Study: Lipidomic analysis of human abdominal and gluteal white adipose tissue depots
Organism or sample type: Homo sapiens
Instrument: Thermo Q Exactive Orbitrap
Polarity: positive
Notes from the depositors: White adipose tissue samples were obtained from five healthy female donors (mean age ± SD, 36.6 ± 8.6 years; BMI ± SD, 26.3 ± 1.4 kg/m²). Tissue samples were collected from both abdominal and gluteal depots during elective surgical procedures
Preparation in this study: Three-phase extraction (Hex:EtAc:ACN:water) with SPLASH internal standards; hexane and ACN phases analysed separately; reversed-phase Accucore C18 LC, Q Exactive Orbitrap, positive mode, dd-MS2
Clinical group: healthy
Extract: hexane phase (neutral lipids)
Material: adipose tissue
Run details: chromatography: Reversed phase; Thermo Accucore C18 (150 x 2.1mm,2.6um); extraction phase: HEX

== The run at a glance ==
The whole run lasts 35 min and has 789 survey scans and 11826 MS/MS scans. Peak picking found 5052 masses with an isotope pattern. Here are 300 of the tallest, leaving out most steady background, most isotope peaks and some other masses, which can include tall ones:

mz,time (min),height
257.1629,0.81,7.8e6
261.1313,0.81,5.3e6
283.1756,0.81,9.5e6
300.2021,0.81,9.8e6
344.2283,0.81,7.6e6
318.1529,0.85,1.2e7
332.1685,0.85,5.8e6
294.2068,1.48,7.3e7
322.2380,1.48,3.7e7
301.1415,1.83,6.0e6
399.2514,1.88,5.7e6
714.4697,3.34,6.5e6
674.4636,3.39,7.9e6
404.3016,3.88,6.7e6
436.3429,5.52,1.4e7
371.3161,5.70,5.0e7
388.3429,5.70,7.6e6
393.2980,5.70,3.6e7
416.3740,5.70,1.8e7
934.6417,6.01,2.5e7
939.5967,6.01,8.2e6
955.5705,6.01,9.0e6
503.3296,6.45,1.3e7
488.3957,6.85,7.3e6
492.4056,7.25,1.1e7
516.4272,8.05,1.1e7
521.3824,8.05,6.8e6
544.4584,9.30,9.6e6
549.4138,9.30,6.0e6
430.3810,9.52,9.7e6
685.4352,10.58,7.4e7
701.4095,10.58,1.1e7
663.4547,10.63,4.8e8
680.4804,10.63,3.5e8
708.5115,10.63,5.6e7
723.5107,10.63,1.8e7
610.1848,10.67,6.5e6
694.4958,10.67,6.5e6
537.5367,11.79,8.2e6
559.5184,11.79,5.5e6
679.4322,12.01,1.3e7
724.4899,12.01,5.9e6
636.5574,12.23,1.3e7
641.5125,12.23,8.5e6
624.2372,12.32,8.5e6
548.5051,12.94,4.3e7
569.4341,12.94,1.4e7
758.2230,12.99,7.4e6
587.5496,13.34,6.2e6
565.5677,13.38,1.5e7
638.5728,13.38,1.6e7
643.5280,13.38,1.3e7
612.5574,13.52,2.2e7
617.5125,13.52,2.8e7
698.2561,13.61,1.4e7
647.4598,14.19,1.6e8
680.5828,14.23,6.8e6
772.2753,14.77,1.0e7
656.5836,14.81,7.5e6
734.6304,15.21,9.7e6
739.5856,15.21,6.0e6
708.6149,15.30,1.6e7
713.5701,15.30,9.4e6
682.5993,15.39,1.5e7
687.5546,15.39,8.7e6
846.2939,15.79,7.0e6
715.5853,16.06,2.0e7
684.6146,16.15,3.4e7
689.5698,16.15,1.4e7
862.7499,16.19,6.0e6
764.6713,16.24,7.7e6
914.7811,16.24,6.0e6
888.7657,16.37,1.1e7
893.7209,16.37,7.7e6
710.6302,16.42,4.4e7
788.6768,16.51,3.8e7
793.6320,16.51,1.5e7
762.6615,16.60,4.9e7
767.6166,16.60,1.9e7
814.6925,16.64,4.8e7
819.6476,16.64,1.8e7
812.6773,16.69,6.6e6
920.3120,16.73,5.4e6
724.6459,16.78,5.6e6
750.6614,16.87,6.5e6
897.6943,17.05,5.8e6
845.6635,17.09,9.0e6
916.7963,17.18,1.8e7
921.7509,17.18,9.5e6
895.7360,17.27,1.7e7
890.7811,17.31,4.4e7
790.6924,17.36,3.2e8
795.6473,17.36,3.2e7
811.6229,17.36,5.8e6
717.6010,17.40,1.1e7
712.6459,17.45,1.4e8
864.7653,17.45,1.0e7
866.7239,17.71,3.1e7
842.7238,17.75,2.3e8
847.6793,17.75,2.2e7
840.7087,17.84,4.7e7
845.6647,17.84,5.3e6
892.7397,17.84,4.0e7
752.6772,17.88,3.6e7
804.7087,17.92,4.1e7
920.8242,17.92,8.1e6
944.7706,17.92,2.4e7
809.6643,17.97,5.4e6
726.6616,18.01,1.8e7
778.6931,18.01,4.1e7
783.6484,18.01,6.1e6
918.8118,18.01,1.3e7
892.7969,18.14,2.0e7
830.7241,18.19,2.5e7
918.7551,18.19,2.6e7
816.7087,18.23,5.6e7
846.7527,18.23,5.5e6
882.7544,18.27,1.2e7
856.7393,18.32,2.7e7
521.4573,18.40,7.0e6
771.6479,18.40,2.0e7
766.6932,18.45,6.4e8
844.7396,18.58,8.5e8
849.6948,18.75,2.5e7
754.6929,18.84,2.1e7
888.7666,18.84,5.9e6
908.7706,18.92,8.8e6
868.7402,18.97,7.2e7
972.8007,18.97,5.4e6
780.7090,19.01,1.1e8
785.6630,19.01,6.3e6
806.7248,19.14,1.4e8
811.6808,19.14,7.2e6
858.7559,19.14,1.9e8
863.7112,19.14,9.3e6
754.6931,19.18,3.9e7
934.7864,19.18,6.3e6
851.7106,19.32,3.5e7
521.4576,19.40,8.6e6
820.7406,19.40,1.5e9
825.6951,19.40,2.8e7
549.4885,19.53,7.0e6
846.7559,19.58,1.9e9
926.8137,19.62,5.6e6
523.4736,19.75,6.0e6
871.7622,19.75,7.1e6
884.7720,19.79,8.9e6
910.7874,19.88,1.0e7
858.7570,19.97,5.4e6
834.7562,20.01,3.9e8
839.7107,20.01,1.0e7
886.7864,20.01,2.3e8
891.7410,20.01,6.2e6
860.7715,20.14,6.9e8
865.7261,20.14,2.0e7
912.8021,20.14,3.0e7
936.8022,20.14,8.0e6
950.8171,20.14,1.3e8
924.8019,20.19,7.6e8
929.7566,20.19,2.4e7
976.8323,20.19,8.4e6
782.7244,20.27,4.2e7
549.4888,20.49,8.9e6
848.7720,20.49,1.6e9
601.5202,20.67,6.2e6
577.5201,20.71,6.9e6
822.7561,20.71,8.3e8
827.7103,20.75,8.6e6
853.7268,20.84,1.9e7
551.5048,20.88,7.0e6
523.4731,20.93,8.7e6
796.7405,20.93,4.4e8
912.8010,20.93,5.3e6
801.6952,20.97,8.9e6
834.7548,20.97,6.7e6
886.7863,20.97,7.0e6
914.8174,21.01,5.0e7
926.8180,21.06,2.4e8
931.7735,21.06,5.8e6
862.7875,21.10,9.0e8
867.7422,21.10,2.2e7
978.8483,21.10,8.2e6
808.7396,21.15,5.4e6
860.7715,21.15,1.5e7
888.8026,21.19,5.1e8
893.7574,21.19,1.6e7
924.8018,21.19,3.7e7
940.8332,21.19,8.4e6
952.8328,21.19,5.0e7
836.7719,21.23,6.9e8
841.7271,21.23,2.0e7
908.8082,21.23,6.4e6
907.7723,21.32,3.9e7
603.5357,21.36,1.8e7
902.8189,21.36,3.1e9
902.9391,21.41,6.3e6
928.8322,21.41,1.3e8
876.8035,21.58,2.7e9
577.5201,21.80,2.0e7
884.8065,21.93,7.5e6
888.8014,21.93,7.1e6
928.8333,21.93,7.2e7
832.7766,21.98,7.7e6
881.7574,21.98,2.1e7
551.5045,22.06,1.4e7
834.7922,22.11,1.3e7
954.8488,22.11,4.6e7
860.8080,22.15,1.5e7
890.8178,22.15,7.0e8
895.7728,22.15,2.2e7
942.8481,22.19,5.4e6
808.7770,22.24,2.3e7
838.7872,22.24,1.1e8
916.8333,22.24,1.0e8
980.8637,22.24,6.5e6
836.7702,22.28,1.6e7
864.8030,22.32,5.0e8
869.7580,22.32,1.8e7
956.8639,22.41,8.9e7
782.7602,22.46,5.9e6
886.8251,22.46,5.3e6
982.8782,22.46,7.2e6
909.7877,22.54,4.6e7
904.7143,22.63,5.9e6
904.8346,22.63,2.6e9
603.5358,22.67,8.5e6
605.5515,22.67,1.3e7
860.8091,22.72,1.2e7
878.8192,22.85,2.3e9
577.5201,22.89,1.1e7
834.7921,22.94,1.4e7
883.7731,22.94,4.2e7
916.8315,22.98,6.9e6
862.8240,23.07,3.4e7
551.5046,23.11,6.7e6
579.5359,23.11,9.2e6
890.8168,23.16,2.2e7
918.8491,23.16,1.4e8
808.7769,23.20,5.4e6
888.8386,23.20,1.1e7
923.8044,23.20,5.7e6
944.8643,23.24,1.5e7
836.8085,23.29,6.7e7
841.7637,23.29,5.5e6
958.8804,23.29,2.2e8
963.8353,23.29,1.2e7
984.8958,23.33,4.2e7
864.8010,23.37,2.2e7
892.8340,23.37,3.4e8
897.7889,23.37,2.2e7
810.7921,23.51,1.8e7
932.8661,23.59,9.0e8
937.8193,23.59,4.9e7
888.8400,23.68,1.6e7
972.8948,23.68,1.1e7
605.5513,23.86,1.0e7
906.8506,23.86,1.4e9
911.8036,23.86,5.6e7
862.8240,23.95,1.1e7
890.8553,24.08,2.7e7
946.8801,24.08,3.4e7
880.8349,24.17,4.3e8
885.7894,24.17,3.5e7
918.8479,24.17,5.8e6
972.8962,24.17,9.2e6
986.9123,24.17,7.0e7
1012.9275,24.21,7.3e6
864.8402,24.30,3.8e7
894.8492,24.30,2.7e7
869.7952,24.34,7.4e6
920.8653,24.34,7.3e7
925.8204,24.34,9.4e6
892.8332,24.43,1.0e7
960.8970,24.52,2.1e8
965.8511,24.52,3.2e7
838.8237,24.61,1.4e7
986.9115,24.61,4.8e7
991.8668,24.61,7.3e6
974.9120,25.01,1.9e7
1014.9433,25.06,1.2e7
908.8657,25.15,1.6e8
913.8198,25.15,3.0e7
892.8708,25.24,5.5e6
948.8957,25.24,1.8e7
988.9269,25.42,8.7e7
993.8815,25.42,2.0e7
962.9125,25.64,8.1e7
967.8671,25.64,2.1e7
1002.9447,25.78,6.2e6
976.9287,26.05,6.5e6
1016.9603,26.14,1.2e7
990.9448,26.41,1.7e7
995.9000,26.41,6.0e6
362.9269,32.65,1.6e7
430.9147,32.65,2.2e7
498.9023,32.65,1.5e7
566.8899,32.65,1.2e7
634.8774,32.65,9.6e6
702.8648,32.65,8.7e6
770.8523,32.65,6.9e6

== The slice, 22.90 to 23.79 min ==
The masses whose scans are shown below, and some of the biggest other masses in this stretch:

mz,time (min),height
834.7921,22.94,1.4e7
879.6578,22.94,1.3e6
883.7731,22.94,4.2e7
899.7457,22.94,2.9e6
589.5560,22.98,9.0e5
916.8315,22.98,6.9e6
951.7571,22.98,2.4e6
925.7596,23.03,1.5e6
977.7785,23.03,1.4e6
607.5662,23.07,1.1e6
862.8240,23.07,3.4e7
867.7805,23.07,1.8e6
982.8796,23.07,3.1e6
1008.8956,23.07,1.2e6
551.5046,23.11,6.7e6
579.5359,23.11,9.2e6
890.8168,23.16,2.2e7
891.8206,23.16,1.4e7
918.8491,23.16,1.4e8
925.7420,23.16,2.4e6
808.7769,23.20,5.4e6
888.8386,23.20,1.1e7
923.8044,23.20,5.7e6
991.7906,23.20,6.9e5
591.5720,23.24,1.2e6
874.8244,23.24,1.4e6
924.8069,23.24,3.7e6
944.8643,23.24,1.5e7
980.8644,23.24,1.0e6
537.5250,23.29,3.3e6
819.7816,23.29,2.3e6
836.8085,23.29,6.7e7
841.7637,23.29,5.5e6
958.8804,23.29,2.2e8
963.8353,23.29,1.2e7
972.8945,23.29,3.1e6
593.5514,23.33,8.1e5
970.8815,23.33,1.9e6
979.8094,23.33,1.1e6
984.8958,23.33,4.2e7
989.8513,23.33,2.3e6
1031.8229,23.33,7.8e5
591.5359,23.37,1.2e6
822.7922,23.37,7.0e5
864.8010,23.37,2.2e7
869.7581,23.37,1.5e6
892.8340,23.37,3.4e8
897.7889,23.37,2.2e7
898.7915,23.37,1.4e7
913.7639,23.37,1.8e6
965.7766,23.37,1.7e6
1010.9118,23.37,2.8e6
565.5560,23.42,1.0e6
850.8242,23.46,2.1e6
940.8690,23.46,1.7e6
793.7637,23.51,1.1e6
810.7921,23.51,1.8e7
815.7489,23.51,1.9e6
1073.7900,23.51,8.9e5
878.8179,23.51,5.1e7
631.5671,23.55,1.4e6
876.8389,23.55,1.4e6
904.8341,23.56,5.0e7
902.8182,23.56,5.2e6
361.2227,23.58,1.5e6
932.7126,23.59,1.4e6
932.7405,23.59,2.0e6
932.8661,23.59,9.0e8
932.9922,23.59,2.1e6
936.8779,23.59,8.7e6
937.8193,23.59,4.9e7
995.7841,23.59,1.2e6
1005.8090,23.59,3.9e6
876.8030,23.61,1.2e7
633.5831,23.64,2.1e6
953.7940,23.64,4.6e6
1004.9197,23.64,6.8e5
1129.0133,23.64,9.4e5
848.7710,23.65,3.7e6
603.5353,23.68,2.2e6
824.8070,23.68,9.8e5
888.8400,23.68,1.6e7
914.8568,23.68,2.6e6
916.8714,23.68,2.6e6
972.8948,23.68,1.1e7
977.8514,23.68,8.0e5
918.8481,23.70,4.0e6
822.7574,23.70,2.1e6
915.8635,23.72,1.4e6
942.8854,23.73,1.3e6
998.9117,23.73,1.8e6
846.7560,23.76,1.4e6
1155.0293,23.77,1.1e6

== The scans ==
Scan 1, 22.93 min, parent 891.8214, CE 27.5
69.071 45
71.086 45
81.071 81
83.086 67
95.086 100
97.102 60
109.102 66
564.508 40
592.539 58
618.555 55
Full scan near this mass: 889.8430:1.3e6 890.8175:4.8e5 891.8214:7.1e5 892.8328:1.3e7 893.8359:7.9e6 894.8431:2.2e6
Ion formula probably C56H108NO6+.

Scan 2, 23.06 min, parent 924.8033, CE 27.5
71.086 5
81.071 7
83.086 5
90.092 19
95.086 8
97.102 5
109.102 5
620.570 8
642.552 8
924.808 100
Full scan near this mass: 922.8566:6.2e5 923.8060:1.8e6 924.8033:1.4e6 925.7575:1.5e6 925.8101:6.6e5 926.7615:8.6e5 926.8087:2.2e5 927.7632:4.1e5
Ion formula probably C59H106NO6+. The call may need more than this one scan.
Annotated peaks: 71.086 C5H11+ | 81.071 C6H9+ | 83.086 C6H11+ | 95.086 C7H11+ | 97.102 C7H13+ | 109.102 C8H13+ | 924.808 C59H106NO6+ (precursor)

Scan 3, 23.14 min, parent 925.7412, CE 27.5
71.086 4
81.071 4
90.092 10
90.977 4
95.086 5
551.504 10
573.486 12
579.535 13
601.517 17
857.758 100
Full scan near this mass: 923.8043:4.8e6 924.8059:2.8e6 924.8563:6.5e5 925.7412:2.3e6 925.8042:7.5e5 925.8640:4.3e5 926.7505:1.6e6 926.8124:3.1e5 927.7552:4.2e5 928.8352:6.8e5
Fragments with one fitting formula: 95.086 C7H11+, 90.092 C4H12NO+.

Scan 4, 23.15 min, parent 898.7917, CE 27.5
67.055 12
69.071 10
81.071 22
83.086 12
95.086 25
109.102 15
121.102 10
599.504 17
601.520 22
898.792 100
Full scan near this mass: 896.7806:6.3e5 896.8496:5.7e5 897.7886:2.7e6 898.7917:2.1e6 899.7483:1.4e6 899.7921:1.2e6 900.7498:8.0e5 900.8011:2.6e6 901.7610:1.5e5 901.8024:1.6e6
Ion formula probably C56H106NaO6+.

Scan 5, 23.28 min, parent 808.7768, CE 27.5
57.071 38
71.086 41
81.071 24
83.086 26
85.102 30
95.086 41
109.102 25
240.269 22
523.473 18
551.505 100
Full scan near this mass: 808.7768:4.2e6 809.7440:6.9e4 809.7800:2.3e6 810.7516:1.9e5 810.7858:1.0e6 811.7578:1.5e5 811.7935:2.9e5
Ion formula probably C51H102NO5+.
Annotated peaks: 57.071 C4H9+ | 71.086 C5H11+ | 81.071 C6H9+ | 83.086 C6H11+ | 85.102 C6H13+ | 95.086 C7H11+ | 109.102 C8H13+ | 240.269 C16H34N+ | 523.473 C33H63O4+ | 551.505 C35H67O4+

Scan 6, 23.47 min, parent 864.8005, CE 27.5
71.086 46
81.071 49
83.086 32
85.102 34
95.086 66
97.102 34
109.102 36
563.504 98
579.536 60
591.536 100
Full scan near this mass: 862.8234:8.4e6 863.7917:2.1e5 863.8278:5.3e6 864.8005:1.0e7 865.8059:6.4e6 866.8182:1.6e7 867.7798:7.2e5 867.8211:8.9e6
Lipid: TG 51:1 (C54H102O6, [M+NH4]+).
Annotated peaks: 71.086 C5H11+ | 81.071 C6H9+ | 83.086 C6H11+ | 85.102 C6H13+ | 95.086 C7H11+ | 97.102 C7H13+ | 109.102 C8H13+ | 563.504 C36H67O4+ | 579.536 C37H71O4+ | 591.536 C38H71O4+

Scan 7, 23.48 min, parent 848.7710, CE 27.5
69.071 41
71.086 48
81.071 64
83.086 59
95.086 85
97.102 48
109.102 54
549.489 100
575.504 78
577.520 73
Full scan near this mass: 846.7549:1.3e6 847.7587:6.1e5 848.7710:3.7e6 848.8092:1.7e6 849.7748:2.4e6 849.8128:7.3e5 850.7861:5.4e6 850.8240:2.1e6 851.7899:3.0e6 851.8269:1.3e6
Lipid: TG 50:2 (C53H98O6, [M+NH4]+).
Annotated peaks: 69.071 C5H9+ | 71.086 C5H11+ | 81.071 C6H9+ | 83.086 C6H11+ | 95.086 C7H11+ | 97.102 C7H13+ | 109.102 C8H13+ | 549.489 C35H65O4+ | 575.504 C37H67O4+ | 577.520 C37H69O4+

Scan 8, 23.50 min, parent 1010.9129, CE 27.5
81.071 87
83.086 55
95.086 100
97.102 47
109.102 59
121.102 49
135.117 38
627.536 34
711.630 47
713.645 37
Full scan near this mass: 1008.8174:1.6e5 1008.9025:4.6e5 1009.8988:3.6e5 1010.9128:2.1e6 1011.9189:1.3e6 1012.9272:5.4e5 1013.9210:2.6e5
triacylglycerol; TG 62:5; C65H116O6; [M+NH4]+.
Annotated peaks: 81.071 C6H9+ | 83.086 C6H11+ | 95.086 C7H11+ | 97.102 C7H13+ | 109.102 C8H13+ | 627.536 C41H71O4+ | 711.630 C47H83O4+ | 713.645 C47H85O4+

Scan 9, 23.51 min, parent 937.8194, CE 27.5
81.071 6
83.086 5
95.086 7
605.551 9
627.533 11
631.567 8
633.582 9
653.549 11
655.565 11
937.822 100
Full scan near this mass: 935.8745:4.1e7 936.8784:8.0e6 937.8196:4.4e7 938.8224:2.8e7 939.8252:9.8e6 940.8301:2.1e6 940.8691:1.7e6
Ion C59H110NaO6+, likely [M+Na]+ of C59H110O6; structure open.
Annotated peaks: 81.071 C6H9+ | 83.086 C6H11+ | 95.086 C7H11+ | 627.533 C39H72NaO4+ | 653.549 C41H74NaO4+ | 655.565 C41H76NaO4+ | 937.822 C59H110NaO6+ (precursor)

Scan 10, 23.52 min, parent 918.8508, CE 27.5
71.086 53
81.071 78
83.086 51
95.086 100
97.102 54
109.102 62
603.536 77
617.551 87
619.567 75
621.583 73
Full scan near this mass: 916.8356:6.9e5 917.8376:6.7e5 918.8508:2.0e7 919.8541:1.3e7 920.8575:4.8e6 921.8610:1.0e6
[M+NH4]+ of TG 55:2, C58H108O6 (rule-based lipid annotation).
Annotated peaks: 71.086 C5H11+ | 81.071 C6H9+ | 83.086 C6H11+ | 95.086 C7H11+ | 97.102 C7H13+ | 109.102 C8H13+ | 603.536 C39H71O4+ | 617.551 C40H73O4+ | 619.567 C40H75O4+ | 621.583 C40H77O4+

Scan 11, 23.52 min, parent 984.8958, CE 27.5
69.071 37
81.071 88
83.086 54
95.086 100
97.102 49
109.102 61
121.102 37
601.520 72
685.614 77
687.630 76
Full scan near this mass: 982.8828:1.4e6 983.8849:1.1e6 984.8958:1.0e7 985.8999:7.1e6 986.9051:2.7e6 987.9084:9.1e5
Lipid: TG 60:4 (C63H114O6, [M+NH4]+).
Annotated peaks: 69.071 C5H9+ | 81.071 C6H9+ | 83.086 C6H11+ | 95.086 C7H11+ | 97.102 C7H13+ | 109.102 C8H13+ | 601.520 C39H69O4+ | 685.614 C45H81O4+ | 687.630 C45H83O4+

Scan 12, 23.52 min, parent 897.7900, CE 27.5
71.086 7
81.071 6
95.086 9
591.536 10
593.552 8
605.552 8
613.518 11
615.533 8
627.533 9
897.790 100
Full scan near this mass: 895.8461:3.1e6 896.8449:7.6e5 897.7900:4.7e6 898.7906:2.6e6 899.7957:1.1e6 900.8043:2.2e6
Ion C56H106NaO6+, likely [M+Na]+ of C56H106O6; structure open. Likely class: Glycerolipids.
Annotated peaks: 71.086 C5H11+ | 81.071 C6H9+ | 95.086 C7H11+ | 613.518 C38H70NaO4+ | 615.533 C38H72NaO4+ | 627.533 C39H72NaO4+ | 897.790 C56H106NaO6+ (precursor)

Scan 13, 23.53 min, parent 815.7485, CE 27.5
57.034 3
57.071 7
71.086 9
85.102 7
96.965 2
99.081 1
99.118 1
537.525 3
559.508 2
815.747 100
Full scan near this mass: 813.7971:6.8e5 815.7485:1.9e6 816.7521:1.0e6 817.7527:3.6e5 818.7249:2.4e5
Ion formula probably C51H100NaO5+.
Annotated peaks: 57.034 C3H5O+ | 57.071 C4H9+ | 71.086 C5H11+ | 85.102 C6H13+ | 99.081 C6H11O+ | 99.118 C7H15+ | 537.525 C35H69O3+ | 559.508 C35H68NaO3+ | 815.747 C51H100NaO5+ (precursor)

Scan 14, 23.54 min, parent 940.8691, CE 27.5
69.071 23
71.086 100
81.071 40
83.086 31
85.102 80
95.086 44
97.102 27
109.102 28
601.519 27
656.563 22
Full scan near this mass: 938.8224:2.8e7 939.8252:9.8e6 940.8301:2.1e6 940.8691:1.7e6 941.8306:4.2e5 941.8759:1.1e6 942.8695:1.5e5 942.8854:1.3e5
Ion formula probably C61H114NO5+. The spectrum may be mixed.
Annotated peaks: 69.071 C5H9+ | 71.086 C5H11+ | 81.071 C6H9+ | 83.086 C6H11+ | 85.102 C6H13+ | 95.086 C7H11+ | 97.102 C7H13+ | 109.102 C8H13+ | 656.563 C42H74NO4+

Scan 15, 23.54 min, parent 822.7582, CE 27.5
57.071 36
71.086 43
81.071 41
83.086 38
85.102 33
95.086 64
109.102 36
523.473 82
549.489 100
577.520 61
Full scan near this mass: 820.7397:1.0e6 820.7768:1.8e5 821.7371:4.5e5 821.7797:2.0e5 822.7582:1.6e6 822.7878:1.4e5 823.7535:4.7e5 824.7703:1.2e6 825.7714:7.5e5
[M+NH4]+ of TG 48:1, C51H96O6 (rule-based lipid annotation).
Annotated peaks: 57.071 C4H9+ | 71.086 C5H11+ | 81.071 C6H9+ | 83.086 C6H11+ | 85.102 C6H13+ | 95.086 C7H11+ | 109.102 C8H13+ | 523.473 C33H63O4+ | 549.489 C35H65O4+ | 577.520 C37H69O4+

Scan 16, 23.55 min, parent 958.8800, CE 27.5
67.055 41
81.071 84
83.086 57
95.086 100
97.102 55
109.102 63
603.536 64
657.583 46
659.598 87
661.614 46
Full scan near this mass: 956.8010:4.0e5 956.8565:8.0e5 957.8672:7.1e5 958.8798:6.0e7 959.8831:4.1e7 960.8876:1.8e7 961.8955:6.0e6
triacylglycerol; TG 58:3; C61H112O6; [M+NH4]+.
Annotated peaks: 67.055 C5H7+ | 81.071 C6H9+ | 83.086 C6H11+ | 95.086 C7H11+ | 97.102 C7H13+ | 109.102 C8H13+ | 603.536 C39H71O4+ | 657.583 C43H77O4+ | 659.598 C43H79O4+ | 661.614 C43H81O4+

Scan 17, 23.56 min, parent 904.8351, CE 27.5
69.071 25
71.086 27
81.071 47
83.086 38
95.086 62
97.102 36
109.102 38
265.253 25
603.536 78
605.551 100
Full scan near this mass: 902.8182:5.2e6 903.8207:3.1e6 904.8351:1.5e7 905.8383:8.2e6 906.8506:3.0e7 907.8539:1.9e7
Lipid: TG 54:2 (C57H106O6, [M+NH4]+). Only the total of carbons and double bonds is known.
Annotated peaks: 69.071 C5H9+ | 71.086 C5H11+ | 81.071 C6H9+ | 83.086 C6H11+ | 95.086 C7H11+ | 97.102 C7H13+ | 109.102 C8H13+ | 603.536 C39H71O4+

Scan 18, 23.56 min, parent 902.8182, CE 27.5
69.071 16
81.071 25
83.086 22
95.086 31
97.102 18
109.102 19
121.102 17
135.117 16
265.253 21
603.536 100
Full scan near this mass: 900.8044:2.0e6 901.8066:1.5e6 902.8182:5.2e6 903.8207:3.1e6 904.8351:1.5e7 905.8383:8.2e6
triacylglycerol; TG 54:3; C57H104O6; [M+NH4]+. Sum composition; the individual chains are not resolved.
Annotated peaks: 69.071 C5H9+ | 81.071 C6H9+ | 83.086 C6H11+ | 95.086 C7H11+ | 97.102 C7H13+ | 109.102 C8H13+ | 265.253 C18H33O+ | 603.536 C39H71O4+

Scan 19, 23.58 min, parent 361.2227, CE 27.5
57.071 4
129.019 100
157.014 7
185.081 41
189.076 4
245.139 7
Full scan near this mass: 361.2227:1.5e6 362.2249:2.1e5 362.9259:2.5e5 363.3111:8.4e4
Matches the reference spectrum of Tributyl citrate. Formula C18H32O7, ion [M+H]+, structure CCCCOC(=O)CC(O)(CC(=O)OCCCC)C(=O)OCCCC. Belongs to Organic acids and derivatives > Carboxylic acids and derivatives.
Annotated peaks: 57.071 C4H9+ (piece *CCCC) | 129.019 C5H5O4+ | 157.014 C6H5O5+ | 185.081 C9H13O4+

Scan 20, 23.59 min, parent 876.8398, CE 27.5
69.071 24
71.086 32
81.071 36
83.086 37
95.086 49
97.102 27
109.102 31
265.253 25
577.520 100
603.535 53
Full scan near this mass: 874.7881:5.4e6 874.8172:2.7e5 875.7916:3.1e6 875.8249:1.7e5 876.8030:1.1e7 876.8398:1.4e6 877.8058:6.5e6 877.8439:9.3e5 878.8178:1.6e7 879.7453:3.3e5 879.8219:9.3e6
Ion C56H110NO5+, likely [M+NH4]+ of C56H106O5; structure open. Likely class: Glycerolipids. This scan alone may not settle the call. The spectrum may be mixed.
Annotated peaks: 69.071 C5H9+ | 71.086 C5H11+ | 81.071 C6H9+ | 83.086 C6H11+ | 95.086 C7H11+ | 97.102 C7H13+ | 109.102 C8H13+ | 577.520 C37H69O4+

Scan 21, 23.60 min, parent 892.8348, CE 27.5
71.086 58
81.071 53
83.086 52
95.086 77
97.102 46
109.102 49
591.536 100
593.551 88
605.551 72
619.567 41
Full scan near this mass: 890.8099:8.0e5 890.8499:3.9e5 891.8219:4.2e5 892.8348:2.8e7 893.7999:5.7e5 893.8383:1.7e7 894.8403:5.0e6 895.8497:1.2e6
Elutes with scan 12, and together they fit one molecule, C56H106O6, as [M+Na]+ there and [M+NH4]+ here. Lipid: TG 53:1 (C56H106O6, [M+NH4]+).
Annotated peaks: 71.086 C5H11+ | 81.071 C6H9+ | 83.086 C6H11+ | 95.086 C7H11+ | 97.102 C7H13+ | 109.102 C8H13+ | 591.536 C38H71O4+ | 593.551 C38H73O4+ | 605.551 C39H73O4+ | 619.567 C40H75O4+

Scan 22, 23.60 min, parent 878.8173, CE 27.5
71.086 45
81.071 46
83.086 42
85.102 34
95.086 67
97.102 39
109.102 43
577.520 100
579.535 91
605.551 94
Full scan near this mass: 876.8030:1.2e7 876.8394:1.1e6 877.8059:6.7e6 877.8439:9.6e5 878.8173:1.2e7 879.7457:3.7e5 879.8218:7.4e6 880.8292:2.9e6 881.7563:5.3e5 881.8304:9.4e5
[M+NH4]+ of TG 52:1, C55H104O6 (rule-based lipid annotation).
Annotated peaks: 71.086 C5H11+ | 81.071 C6H9+ | 83.086 C6H11+ | 85.102 C6H13+ | 95.086 C7H11+ | 97.102 C7H13+ | 109.102 C8H13+ | 577.520 C37H69O4+

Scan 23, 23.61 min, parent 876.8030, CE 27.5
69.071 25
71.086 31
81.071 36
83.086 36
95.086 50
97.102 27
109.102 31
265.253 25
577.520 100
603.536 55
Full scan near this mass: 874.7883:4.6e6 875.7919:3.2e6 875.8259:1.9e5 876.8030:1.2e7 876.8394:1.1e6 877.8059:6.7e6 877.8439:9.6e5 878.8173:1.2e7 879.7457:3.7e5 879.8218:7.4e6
Lipid: TG 52:2 (C55H102O6, [M+NH4]+).
Annotated peaks: 69.071 C5H9+ | 71.086 C5H11+ | 81.071 C6H9+ | 83.086 C6H11+ | 95.086 C7H11+ | 97.102 C7H13+ | 109.102 C8H13+ | 265.253 C18H33O+ | 577.520 C37H69O4+ | 603.536 C39H71O4+

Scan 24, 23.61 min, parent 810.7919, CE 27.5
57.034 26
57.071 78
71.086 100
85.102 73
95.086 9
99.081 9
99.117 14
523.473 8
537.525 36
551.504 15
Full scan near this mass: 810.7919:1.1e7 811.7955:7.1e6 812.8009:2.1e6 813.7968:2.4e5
Ion C51H104NO5+, likely [M+NH4]+ of C51H100O5; structure open. Likely class: Glycerolipids.
Annotated peaks: 57.034 C3H5O+ | 57.071 C4H9+ | 71.086 C5H11+ | 85.102 C6H13+ | 95.086 C7H11+ | 99.081 C6H11O+ | 99.117 C7H15+ | 537.525 C35H69O3+

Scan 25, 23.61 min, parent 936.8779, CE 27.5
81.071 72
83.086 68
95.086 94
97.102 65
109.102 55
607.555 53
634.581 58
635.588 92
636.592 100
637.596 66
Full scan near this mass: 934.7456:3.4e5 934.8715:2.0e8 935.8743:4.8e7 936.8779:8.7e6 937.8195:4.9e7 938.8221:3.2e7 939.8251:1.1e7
Fragments with one fitting formula: 109.102 C8H13+, 97.102 C7H13+, 95.086 C7H11+, 83.086 C6H11+, 81.071 C6H9+.

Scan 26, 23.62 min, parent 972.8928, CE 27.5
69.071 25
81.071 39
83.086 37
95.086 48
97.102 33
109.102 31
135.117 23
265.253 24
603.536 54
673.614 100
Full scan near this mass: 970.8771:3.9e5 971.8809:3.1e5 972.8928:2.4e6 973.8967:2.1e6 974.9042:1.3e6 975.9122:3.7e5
triacylglycerol; TG 59:3; C62H114O6; [M+NH4]+.
Annotated peaks: 69.071 C5H9+ | 81.071 C6H9+ | 83.086 C6H11+ | 95.086 C7H11+ | 97.102 C7H13+ | 109.102 C8H13+ | 265.253 C18H33O+ | 603.536 C39H71O4+ | 673.614 C44H81O4+

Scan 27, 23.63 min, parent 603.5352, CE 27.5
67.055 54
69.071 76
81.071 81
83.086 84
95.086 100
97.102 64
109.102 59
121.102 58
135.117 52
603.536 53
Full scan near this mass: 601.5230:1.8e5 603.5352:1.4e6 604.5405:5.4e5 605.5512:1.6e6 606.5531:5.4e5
Composition C39H71O4+; not identified further. Likely class: Glycerolipids.
Annotated peaks: 67.055 C5H7+ | 69.071 C5H9+ | 81.071 C6H9+ | 83.086 C6H11+ | 95.086 C7H11+ | 97.102 C7H13+ | 109.102 C8H13+ | 603.536 C39H71O4+ (precursor)

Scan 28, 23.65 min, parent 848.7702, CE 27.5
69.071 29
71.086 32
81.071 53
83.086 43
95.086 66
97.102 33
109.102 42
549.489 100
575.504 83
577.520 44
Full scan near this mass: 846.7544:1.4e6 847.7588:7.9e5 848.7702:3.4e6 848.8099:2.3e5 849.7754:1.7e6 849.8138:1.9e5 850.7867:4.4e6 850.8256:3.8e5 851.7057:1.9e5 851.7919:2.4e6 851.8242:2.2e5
triacylglycerol; TG 50:2; C53H98O6; [M+NH4]+.
Annotated peaks: 69.071 C5H9+ | 71.086 C5H11+ | 81.071 C6H9+ | 83.086 C6H11+ | 95.086 C7H11+ | 97.102 C7H13+ | 109.102 C8H13+ | 549.489 C35H65O4+ | 575.504 C37H67O4+ | 577.520 C37H69O4+

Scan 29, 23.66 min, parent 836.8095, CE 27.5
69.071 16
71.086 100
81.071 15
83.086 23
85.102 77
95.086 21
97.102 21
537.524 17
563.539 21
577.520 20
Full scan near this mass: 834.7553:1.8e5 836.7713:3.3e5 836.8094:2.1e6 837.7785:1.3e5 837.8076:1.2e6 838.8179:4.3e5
Ion C53H106NO5+, likely [M+NH4]+ of C53H102O5; structure open.
Annotated peaks: 69.071 C5H9+ | 71.086 C5H11+ | 81.071 C6H9+ | 83.086 C6H11+ | 85.102 C6H13+ | 95.086 C7H11+ | 97.102 C7H13+

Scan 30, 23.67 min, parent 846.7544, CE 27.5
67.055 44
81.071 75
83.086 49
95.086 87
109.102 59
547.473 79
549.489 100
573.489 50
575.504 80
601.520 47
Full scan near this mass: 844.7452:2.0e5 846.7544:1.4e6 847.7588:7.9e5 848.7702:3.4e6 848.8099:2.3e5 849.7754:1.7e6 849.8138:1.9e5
[M+NH4]+ of TG 50:3, C53H96O6 (rule-based lipid annotation).
Annotated peaks: 67.055 C5H7+ | 81.071 C6H9+ | 83.086 C6H11+ | 95.086 C7H11+ | 109.102 C8H13+ | 547.473 C35H63O4+ | 549.489 C35H65O4+ | 573.489 C37H65O4+ | 575.504 C37H67O4+ | 601.520 C39H69O4+

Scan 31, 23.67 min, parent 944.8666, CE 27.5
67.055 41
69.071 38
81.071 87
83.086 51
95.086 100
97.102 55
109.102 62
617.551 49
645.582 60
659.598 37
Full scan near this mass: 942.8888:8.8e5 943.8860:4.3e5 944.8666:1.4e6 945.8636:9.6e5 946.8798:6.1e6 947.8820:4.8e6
triacylglycerol; TG 57:3; C60H110O6; [M+NH4]+.
Annotated peaks: 67.055 C5H7+ | 69.071 C5H9+ | 81.071 C6H9+ | 83.086 C6H11+ | 95.086 C7H11+ | 97.102 C7H13+ | 109.102 C8H13+ | 617.551 C40H73O4+

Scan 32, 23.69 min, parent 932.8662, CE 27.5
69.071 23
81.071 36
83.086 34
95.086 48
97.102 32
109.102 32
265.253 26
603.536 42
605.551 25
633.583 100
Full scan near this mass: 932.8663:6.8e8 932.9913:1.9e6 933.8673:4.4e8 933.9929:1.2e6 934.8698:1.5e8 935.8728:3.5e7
Appears at about the same time as scan 9, and the two masses fit one molecule, C59H110O6, as [M+Na]+ there and [M+NH4]+ here. [M+NH4]+ of TG 56:2, C59H110O6 (rule-based lipid annotation).
Annotated peaks: 69.071 C5H9+ | 81.071 C6H9+ | 83.086 C6H11+ | 95.086 C7H11+ | 97.102 C7H13+ | 109.102 C8H13+ | 603.536 C39H71O4+ | 605.551 C39H73O4+ | 633.583 C41H77O4+

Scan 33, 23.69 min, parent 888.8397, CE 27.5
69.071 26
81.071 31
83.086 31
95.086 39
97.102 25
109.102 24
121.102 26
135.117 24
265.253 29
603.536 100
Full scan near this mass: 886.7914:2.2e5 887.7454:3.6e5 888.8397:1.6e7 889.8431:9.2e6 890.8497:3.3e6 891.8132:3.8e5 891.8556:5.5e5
Ion formula probably C57H110NO5+.
Annotated peaks: 69.071 C5H9+ | 81.071 C6H9+ | 83.086 C6H11+ | 95.086 C7H11+ | 97.102 C7H13+ | 109.102 C8H13+ | 265.253 C18H33O+ | 603.536 C39H71O4+

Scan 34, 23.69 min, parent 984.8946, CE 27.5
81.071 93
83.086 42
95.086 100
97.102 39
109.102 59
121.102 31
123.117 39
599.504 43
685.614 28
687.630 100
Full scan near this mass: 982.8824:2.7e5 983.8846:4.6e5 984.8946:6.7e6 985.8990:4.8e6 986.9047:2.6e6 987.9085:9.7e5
Level 3: TG 60:4 | C63H114O6 | [M+NH4]+. Sum composition; the individual chains are not resolved.
Annotated peaks: 81.071 C6H9+ | 83.086 C6H11+ | 95.086 C7H11+ | 97.102 C7H13+ | 109.102 C8H13+ | 599.504 C39H67O4+ | 687.630 C45H83O4+

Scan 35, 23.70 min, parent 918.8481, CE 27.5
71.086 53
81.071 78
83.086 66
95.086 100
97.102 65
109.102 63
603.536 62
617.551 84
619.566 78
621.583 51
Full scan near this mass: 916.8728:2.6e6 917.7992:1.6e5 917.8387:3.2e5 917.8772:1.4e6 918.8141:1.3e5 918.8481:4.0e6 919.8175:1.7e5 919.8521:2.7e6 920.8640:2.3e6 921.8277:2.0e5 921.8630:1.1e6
[M+NH4]+ of TG 55:2, C58H108O6 (rule-based lipid annotation). Sum composition; the individual chains are not resolved.
Annotated peaks: 71.086 C5H11+ | 81.071 C6H9+ | 83.086 C6H11+ | 95.086 C7H11+ | 97.102 C7H13+ | 109.102 C8H13+ | 603.536 C39H71O4+ | 617.551 C40H73O4+ | 621.583 C40H77O4+

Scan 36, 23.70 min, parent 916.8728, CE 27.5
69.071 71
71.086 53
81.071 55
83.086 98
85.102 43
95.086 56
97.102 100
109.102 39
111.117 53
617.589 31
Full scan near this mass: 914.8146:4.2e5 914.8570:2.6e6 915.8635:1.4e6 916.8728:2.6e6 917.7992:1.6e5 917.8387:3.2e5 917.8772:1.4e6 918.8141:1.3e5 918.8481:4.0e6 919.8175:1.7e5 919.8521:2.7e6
Ion formula probably C59H114NO5+.
Annotated peaks: 69.071 C5H9+ | 71.086 C5H11+ | 81.071 C6H9+ | 83.086 C6H11+ | 85.102 C6H13+ | 95.086 C7H11+ | 97.102 C7H13+ | 109.102 C8H13+ | 111.117 C8H15+ | 617.589 C41H77O3+

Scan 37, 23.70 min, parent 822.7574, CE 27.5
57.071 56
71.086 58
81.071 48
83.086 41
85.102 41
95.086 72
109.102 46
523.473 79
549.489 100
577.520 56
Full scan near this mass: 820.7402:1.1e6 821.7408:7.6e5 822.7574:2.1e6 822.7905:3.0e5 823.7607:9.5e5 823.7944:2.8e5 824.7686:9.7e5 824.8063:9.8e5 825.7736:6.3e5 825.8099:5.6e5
Lipid: TG 48:1 (C51H96O6, [M+NH4]+).
Annotated peaks: 57.071 C4H9+ | 71.086 C5H11+ | 81.071 C6H9+ | 83.086 C6H11+ | 85.102 C6H13+ | 95.086 C7H11+ | 109.102 C8H13+ | 523.473 C33H63O4+ | 549.489 C35H65O4+ | 577.520 C37H69O4+

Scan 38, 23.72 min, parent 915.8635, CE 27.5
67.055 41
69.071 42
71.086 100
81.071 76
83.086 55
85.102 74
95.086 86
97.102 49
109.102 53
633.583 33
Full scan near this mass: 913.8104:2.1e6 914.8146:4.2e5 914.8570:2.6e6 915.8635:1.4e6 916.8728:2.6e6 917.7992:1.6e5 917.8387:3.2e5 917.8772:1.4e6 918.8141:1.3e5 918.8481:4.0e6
Fragments with one fitting formula: 109.102 C8H13+, 97.102 C7H13+, 95.086 C7H11+, 85.102 C6H13+, 83.086 C6H11+, 81.071 C6H9+, 71.086 C5H11+, 69.071 C5H9+, 67.055 C5H7+.

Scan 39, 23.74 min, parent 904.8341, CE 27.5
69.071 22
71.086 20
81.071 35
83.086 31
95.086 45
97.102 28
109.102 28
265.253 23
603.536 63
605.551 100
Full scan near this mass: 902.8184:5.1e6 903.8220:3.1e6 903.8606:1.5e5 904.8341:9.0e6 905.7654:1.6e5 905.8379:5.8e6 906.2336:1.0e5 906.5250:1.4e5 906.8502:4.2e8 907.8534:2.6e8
Lipid: TG 54:2 (C57H106O6, [M+NH4]+).
Annotated peaks: 69.071 C5H9+ | 71.086 C5H11+ | 81.071 C6H9+ | 83.086 C6H11+ | 95.086 C7H11+ | 97.102 C7H13+ | 109.102 C8H13+ | 603.536 C39H71O4+

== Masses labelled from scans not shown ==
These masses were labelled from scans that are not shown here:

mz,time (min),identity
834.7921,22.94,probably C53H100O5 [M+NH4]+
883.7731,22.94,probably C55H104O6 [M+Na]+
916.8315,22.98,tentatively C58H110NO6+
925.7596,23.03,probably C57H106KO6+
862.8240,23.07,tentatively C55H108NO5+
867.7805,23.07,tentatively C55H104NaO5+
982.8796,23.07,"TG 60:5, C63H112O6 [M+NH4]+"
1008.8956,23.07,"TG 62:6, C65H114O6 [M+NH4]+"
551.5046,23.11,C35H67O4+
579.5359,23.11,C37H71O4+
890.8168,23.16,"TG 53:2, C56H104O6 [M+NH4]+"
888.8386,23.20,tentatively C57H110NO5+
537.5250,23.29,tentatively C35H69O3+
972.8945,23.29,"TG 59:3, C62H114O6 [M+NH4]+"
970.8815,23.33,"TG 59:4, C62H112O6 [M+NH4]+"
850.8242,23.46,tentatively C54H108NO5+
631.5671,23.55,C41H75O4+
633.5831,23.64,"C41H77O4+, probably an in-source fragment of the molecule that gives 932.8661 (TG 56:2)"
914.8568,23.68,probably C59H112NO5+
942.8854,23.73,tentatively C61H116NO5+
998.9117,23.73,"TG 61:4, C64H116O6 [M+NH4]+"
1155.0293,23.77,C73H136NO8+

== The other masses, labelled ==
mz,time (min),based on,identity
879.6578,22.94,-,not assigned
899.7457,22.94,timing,probably [M+K]+ of the molecule that gives 883.7731 (C55H104O6)
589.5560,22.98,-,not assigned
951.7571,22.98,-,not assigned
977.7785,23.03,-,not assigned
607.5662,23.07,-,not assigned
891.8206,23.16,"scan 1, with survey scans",probably an isotope peak of 890.8168
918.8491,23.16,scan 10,"TG 55:2, C58H108O6 [M+NH4]+"
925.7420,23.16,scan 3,not assigned
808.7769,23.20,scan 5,tentatively C51H102NO5+
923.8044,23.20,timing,probably [M+Na]+ of the molecule that gives 918.8491 (TG 55:2)
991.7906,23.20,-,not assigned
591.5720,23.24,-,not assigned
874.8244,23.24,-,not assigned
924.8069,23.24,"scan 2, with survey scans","probably an isotope peak of 923.8044, and not the ion that its scan alone suggests"
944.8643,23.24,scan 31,"TG 57:3, C60H110O6 [M+NH4]+"
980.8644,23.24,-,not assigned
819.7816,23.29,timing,probably [M+H]+ of the molecule that gives 836.8085 (C53H102O5)
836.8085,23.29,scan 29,probably C53H102O5 [M+NH4]+
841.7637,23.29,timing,probably [M+Na]+ of the molecule that gives 836.8085 (C53H102O5)
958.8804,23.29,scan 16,"TG 58:3, C61H112O6 [M+NH4]+"
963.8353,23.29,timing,probably [M+Na]+ of the molecule that gives 958.8804 (TG 58:3)
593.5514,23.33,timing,probably an in-source fragment of the molecule that gives 892.8340 (TG 53:1)
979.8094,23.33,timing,probably [M+K]+ of the molecule that gives 958.8804 (TG 58:3)
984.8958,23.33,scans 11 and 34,"TG 60:4, C63H114O6 [M+NH4]+"
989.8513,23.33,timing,probably [M+Na]+ of the molecule that gives 984.8958 (TG 60:4)
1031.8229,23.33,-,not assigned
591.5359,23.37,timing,probably an in-source fragment of the molecule that gives 892.8340 (TG 53:1)
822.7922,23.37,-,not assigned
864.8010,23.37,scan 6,"TG 51:1, C54H102O6 [M+NH4]+"
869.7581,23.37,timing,probably [M+Na]+ of the molecule that gives 864.8010 (TG 51:1)
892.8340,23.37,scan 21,"TG 53:1, C56H106O6 [M+NH4]+"
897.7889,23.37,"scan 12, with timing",probably [M+Na]+ of the molecule that gives 892.8340 (TG 53:1)
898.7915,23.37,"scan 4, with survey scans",probably an isotope peak of 897.7889
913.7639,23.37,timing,probably [M+K]+ of the molecule that gives 892.8340 (TG 53:1)
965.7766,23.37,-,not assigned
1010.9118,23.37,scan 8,"TG 62:5, C65H116O6 [M+NH4]+"
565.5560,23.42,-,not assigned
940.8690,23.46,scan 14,tentatively C61H114NO5+ (the spectrum may be mixed)
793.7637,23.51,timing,probably [M+H]+ of the molecule that gives 810.7921 (C51H100O5)
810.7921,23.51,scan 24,probably C51H100O5 [M+NH4]+
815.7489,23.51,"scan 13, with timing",probably [M+Na]+ of the molecule that gives 810.7921 (C51H100O5)
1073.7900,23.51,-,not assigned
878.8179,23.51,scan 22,"TG 52:1, C55H104O6 [M+NH4]+"
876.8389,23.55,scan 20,probably C56H106O5 [M+NH4]+ (the spectrum may be mixed)
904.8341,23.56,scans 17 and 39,"TG 54:2, C57H106O6 [M+NH4]+"
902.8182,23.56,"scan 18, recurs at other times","TG 54:3, C57H104O6 [M+NH4]+ (perhaps background, or a peak's tail)"
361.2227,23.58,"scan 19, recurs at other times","putatively Tributyl citrate, C18H32O7 [M+H]+, usually a lab contaminant (perhaps background, or a peak's tail)"
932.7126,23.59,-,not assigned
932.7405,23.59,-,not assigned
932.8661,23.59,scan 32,"TG 56:2, C59H110O6 [M+NH4]+"
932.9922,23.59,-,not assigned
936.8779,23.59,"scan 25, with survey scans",probably an isotope peak of 932.8661
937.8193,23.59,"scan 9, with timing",probably [M+Na]+ of the molecule that gives 932.8661 (TG 56:2)
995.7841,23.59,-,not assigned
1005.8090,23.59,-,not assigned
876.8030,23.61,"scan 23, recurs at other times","TG 52:2, C55H102O6 [M+NH4]+ (perhaps background, or a peak's tail)"
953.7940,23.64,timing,probably [M+K]+ of the molecule that gives 932.8661 (TG 56:2)
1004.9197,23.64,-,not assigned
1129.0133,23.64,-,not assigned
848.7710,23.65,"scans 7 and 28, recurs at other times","TG 50:2, C53H98O6 [M+NH4]+ (perhaps background, or a peak's tail)"
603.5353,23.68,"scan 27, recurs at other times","C39H71O4+ (perhaps background, or a peak's tail)"
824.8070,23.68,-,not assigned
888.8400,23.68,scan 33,tentatively C57H110NO5+
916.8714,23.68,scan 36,tentatively C59H114NO5+
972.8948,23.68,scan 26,"TG 59:3, C62H114O6 [M+NH4]+"
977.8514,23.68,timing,probably [M+Na]+ of the molecule that gives 972.8948 (TG 59:3)
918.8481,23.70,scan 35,"TG 55:2, C58H108O6 [M+NH4]+"
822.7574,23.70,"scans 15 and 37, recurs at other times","TG 48:1, C51H96O6 [M+NH4]+ (perhaps background, or a peak's tail)"
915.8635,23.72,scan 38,not assigned
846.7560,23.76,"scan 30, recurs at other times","TG 50:3, C53H96O6 [M+NH4]+ (perhaps background, or a peak's tail)"

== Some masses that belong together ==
- At 22.94 min, 2 masses probably come from one molecule, C55H104O6: 883.7731 [M+Na]+ and 899.7457 [M+K]+.
- At 23.16 min, 2 masses probably come from one molecule, TG 55:2 (C58H108O6): 918.8491 [M+NH4]+ and 923.8044 [M+Na]+.
- At 23.29 min, 3 masses probably come from one molecule, TG 58:3 (C61H112O6): 958.8804 [M+NH4]+, 963.8353 [M+Na]+ and 979.8094 [M+K]+.
- At 23.29 min, 3 masses probably come from one molecule, C53H102O5: 836.8085 [M+NH4]+, 819.7816 [M+H]+ and 841.7637 [M+Na]+.
- At 23.33 min, 2 masses probably come from one molecule, TG 60:4 (C63H114O6): 984.8958 [M+NH4]+ and 989.8513 [M+Na]+.
- At 23.37 min, 5 masses probably come from one molecule, TG 53:1 (C56H106O6): 892.8340 [M+NH4]+, 897.7889 [M+Na]+, 913.7639 [M+K]+, 591.5359 fragment and 593.5514 fragment.
- At 23.37 min, 2 masses probably come from one molecule, TG 51:1 (C54H102O6): 864.8010 [M+NH4]+ and 869.7581 [M+Na]+.
- At 23.51 min, 3 masses probably come from one molecule, C51H100O5: 810.7921 [M+NH4]+, 793.7637 [M+H]+ and 815.7489 [M+Na]+.
- At 23.59 min, 4 masses probably come from one molecule, TG 56:2 (C59H110O6): 932.8661 [M+NH4]+, 937.8193 [M+Na]+, 953.7940 [M+K]+ and 633.5831 fragment.
- At 23.68 min, 2 masses probably come from one molecule, TG 59:3 (C62H114O6): 972.8948 [M+NH4]+ and 977.8514 [M+Na]+.